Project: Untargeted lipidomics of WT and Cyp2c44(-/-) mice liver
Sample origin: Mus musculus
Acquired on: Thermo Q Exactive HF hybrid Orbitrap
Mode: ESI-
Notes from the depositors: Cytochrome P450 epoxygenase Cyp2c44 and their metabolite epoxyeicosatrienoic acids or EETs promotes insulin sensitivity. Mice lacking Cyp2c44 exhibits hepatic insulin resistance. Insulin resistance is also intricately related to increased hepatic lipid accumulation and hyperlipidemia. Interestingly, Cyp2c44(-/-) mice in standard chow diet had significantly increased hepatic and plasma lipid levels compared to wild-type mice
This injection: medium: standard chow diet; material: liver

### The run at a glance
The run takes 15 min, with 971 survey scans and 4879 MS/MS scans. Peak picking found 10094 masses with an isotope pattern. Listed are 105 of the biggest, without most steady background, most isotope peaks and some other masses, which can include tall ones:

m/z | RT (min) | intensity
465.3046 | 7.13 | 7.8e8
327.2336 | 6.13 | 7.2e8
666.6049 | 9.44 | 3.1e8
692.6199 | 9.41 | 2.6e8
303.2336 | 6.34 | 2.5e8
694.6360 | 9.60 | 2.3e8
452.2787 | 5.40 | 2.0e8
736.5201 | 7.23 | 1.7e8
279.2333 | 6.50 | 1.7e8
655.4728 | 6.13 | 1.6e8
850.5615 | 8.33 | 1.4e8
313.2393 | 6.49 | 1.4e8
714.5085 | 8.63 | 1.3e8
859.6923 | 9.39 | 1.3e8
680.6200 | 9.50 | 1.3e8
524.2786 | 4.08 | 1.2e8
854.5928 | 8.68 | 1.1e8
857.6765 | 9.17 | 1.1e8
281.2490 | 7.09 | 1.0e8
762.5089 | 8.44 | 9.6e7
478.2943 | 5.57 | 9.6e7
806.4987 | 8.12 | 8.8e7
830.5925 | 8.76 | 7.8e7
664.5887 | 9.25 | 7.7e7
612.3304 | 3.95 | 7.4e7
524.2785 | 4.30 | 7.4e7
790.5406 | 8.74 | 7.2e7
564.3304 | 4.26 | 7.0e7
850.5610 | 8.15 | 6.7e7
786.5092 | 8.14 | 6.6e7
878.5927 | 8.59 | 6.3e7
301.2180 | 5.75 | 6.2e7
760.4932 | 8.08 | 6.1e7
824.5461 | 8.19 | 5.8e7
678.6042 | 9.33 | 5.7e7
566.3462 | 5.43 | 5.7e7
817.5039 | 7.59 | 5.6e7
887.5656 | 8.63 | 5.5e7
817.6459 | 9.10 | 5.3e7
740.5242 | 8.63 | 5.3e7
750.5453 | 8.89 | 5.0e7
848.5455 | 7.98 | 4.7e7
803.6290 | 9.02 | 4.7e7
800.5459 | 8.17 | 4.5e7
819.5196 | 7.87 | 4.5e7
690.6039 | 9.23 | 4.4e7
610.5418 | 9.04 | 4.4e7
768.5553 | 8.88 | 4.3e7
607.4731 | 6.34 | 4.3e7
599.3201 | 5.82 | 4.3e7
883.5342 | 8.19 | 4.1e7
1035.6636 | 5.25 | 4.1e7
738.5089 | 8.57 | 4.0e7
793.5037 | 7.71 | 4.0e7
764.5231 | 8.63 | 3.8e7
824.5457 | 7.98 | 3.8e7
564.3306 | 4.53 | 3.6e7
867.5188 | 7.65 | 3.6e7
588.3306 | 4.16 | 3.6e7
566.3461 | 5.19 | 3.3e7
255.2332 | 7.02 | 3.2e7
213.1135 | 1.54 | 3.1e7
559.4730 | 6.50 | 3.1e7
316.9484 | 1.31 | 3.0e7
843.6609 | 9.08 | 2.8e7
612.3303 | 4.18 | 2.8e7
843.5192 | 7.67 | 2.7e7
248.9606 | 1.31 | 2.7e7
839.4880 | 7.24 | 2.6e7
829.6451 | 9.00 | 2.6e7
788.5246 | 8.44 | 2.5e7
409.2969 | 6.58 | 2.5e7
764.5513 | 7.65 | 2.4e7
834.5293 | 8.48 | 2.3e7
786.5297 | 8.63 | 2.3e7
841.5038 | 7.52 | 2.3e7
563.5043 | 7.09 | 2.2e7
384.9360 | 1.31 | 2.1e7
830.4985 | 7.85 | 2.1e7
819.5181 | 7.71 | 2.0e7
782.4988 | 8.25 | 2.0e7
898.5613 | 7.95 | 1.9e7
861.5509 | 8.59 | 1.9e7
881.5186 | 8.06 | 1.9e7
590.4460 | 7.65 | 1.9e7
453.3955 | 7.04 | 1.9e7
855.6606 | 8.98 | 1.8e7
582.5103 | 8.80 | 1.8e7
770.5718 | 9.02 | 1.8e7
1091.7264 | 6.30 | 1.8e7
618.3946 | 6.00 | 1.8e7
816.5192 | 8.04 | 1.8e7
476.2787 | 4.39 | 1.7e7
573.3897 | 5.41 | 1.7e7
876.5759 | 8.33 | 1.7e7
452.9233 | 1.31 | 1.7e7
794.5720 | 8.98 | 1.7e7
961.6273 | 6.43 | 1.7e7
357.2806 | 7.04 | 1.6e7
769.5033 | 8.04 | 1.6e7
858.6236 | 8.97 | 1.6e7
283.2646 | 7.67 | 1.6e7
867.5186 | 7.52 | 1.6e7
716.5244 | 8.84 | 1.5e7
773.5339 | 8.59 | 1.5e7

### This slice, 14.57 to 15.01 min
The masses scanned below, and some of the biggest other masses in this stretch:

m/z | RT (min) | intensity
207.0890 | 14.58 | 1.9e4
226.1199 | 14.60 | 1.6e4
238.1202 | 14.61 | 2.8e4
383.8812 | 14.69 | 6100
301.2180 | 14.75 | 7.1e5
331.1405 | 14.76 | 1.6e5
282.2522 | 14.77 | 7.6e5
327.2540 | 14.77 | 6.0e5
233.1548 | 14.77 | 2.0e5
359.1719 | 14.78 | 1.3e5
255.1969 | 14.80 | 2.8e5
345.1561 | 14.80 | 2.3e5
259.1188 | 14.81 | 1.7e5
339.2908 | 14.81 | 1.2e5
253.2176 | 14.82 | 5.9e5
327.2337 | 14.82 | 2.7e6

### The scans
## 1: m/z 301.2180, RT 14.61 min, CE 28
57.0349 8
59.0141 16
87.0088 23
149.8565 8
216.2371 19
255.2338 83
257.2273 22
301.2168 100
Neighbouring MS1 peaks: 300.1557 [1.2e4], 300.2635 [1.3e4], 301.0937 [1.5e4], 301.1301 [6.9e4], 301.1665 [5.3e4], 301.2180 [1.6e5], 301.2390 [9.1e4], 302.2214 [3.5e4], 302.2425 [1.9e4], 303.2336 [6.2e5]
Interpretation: Ion formula C20H29O2-; adduct and structure open. The spectrum may be mixed.

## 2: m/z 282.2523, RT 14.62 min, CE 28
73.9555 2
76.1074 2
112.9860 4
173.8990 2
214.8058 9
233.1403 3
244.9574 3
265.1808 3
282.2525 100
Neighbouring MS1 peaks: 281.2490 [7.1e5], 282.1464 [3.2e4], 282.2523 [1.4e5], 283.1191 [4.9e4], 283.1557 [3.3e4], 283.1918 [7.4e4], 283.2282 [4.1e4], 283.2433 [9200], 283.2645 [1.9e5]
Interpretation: Ion formula probably C18H33O2-. The selected precursor is its M+1 isotope peak.

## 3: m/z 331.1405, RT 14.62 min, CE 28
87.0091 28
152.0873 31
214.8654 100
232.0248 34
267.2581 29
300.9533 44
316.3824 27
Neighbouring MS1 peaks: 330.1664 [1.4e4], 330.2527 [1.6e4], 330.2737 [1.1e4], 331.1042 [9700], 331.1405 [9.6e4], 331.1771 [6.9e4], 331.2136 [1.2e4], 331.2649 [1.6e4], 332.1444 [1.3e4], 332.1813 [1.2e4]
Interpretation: Ion formula probably C15H23O8-. This scan alone may not settle the call. Some main peaks are unassigned, so the spectrum may be mixed. The spectrum may be mixed.

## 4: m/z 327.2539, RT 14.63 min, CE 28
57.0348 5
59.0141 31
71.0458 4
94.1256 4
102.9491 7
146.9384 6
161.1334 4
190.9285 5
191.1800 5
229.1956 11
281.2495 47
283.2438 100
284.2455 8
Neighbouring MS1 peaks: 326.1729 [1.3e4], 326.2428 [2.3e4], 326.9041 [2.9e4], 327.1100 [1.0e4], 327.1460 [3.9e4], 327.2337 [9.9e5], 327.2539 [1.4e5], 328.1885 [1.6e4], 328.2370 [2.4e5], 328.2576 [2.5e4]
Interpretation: Ion formula C19H35O4-; adduct and structure open. The spectrum may be mixed.

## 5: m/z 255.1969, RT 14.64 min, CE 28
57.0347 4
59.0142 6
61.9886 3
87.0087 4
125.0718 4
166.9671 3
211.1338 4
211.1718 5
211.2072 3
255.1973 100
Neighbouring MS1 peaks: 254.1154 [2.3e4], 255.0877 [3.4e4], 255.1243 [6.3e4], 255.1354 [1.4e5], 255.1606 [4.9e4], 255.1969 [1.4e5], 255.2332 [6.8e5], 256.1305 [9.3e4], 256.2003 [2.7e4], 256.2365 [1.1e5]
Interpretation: Ion formula probably C15H27O3-. The spectrum may be mixed.
Peak assignments:
  m/z 255.1973 C15H27O3- (precursor)
  m/z 211.2072 C14H27O-
  m/z 211.1338 C12H19O3-
  m/z 87.0087 C3H3O3-
  m/z 59.0142 C2H3O2-
  m/z 57.0347 C3H5O-

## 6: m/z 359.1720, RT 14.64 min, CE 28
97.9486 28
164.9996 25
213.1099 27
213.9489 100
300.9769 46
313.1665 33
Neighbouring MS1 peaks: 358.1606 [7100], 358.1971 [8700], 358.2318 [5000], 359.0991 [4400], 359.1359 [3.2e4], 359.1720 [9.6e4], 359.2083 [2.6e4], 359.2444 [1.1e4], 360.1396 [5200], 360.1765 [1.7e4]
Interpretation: Ion formula probably C17H27O8-. This scan alone may not settle the call. Some main peaks are unassigned, so the spectrum may be mixed.

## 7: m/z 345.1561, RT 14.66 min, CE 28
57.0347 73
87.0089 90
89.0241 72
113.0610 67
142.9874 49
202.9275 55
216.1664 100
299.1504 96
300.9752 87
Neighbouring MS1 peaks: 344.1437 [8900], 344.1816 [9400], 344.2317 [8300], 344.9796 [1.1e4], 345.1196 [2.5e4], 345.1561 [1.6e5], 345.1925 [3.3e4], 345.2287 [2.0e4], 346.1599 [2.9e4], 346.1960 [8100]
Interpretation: Ion formula probably C16H25O8-.
Peak assignments:
  m/z 299.1504 C15H23O6-
  m/z 113.0610 C6H9O2-
  m/z 89.0241 C3H5O3-
  m/z 87.0089 C3H3O3-
  m/z 57.0347 C3H5O-

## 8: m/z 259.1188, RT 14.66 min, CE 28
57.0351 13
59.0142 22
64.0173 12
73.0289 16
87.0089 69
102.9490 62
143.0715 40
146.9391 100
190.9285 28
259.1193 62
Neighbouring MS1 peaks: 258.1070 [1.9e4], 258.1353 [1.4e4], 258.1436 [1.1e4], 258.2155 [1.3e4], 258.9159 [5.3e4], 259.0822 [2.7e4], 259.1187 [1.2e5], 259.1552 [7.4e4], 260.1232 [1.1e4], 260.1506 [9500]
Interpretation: Ion formula probably C12H19O6-. This ion alone may not settle the call. The spectrum may be mixed.

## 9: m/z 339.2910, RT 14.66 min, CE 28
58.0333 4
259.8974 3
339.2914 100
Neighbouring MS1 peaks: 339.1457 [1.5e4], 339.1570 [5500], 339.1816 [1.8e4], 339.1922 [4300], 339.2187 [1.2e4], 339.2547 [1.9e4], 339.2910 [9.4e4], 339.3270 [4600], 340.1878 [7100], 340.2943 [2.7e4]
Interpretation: Ion formula probably C21H39O3-. This scan alone may not settle the call.

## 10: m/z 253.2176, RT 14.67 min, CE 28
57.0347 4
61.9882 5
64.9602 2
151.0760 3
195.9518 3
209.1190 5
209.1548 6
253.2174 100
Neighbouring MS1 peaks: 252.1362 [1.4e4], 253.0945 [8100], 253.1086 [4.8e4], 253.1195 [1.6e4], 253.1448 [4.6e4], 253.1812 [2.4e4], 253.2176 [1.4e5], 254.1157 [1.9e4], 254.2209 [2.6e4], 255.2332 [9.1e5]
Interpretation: Ion formula C16H29O2-; adduct and structure open. The spectrum may be mixed.

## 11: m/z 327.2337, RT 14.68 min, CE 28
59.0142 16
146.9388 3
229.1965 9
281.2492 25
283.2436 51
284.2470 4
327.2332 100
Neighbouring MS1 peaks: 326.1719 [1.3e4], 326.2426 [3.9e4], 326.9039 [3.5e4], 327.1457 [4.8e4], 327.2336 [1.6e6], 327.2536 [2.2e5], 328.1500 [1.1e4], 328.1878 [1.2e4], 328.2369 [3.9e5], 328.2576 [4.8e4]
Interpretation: C22H31O2-; most likely C22H32O2 as [M-H]-. No structure assigned. Likely class: Fatty Acyls.
Peak assignments:
  m/z 327.2332 C22H31O2- (precursor)
  m/z 283.2436 C21H31-
  m/z 229.1965 C17H25-
  m/z 59.0142 C2H3O2-

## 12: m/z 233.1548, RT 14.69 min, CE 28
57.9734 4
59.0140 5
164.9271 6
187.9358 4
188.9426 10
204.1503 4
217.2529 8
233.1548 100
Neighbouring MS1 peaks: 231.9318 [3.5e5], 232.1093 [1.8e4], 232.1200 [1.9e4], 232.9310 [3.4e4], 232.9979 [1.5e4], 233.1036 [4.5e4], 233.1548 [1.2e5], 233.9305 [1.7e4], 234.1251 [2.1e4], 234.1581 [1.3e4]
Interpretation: Ion formula probably C15H21O2-. This scan alone may not settle the call. The spectrum may be mixed.

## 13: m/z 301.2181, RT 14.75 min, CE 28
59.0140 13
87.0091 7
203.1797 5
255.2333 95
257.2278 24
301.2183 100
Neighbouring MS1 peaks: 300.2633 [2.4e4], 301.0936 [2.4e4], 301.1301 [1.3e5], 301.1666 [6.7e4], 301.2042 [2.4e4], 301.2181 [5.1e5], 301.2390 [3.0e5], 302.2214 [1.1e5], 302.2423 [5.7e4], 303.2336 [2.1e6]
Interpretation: Ion formula C20H29O2-; adduct and structure open. The spectrum may be mixed.

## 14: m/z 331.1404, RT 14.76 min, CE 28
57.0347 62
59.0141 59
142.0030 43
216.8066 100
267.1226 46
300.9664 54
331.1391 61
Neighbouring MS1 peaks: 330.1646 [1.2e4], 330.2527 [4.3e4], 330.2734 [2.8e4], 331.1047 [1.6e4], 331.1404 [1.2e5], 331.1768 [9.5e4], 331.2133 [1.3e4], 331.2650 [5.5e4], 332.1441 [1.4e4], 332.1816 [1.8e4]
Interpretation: Ion formula probably C15H23O8-. The spectrum may be mixed.

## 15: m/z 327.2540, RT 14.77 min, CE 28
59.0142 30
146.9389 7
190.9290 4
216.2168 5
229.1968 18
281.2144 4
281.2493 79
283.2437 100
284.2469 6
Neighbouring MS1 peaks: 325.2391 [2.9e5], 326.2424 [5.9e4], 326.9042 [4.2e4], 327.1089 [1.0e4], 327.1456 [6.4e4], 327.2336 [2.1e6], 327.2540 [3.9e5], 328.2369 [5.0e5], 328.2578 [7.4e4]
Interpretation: Ion formula C19H35O4-; adduct and structure open. The spectrum may be mixed.
Peak assignments:
  m/z 281.2493 C18H33O2-
  m/z 229.1968 C17H25-
  m/z 59.0142 C2H3O2-

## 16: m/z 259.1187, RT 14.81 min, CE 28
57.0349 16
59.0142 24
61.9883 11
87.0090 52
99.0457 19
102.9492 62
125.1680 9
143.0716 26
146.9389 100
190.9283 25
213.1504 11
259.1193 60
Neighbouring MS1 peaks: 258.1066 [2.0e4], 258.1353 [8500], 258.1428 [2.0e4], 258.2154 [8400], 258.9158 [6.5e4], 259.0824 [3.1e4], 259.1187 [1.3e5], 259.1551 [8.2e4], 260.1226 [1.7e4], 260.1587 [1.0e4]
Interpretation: Ion formula C12H19O6-; adduct and structure open. This ion alone may not settle the call. The spectrum may be mixed.

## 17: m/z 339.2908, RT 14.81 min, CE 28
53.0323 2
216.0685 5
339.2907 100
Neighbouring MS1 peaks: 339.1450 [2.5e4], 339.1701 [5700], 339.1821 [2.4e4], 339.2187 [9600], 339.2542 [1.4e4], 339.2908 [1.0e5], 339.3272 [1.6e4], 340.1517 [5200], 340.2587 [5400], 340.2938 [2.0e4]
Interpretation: Ion formula probably C21H39O3-. This scan alone may not settle the call.

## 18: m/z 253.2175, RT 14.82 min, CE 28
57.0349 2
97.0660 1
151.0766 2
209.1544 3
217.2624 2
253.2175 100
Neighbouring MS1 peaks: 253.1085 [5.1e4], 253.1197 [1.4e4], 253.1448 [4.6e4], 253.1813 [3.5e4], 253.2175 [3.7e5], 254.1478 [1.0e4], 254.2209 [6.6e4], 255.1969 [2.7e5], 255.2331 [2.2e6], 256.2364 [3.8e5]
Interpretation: C16H29O2-; most likely C16H30O2 as [M-H]-. No structure assigned.
Peak assignments:
  m/z 253.2175 C16H29O2- (precursor)
  m/z 209.1544 C13H21O2-
  m/z 97.0660 C6H9O-
  m/z 57.0349 C3H5O-

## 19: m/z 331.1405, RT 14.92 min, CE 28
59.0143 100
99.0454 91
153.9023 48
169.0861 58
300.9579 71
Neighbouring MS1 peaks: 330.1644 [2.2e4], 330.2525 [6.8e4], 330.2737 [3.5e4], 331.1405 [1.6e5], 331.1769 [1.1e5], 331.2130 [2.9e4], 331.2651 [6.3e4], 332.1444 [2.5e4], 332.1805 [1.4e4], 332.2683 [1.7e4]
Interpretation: Ion formula C15H23O8-; adduct and structure open.
Peak assignments:
  m/z 99.0454 C5H7O2-
  m/z 59.0143 C2H3O2-

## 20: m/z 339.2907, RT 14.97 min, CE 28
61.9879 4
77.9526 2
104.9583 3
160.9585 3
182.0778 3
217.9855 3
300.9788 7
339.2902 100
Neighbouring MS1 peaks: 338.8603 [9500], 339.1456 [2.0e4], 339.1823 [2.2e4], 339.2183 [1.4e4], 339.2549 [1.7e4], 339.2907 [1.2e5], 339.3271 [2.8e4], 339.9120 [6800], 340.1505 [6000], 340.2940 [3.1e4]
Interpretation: Ion formula probably C21H39O3-. The spectrum may be mixed.

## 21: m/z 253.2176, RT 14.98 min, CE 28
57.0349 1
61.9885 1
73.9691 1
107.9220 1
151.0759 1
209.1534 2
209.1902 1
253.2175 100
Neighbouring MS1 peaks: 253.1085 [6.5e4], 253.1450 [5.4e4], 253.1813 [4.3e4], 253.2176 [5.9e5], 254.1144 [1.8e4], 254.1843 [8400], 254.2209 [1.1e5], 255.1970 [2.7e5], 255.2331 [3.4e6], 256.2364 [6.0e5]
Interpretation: Ion formula C16H29O2-; adduct and structure open.

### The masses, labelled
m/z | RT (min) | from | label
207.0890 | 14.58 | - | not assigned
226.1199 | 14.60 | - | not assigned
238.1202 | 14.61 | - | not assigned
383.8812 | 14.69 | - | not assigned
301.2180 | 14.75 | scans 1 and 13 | probably C20H29O2- (the spectrum may be mixed)
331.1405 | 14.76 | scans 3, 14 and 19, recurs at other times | tentatively C15H23O8- (the spectrum may be mixed) (perhaps background, or a peak's tail)
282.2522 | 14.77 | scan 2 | perhaps an isotope peak of C18H33O2-
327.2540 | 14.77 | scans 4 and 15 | probably C19H35O4- (the spectrum may be mixed)
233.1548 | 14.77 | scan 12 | tentatively C15H21O2- (the spectrum may be mixed)
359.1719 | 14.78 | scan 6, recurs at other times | tentatively C17H27O8- (the spectrum may be mixed) (perhaps background, or a peak's tail)
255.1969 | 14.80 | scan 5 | tentatively C15H27O3- (the spectrum may be mixed)
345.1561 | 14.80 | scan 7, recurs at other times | tentatively C16H25O8- (perhaps background, or a peak's tail)
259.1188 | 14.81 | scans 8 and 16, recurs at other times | tentatively C12H19O6- (the spectrum may be mixed) (perhaps background, or a peak's tail)
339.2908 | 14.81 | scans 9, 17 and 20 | tentatively C21H39O3-
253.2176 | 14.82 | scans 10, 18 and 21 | probably C16H30O2 [M-H]-
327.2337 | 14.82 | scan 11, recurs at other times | probably C22H32O2 [M-H]- (perhaps background, or a peak's tail)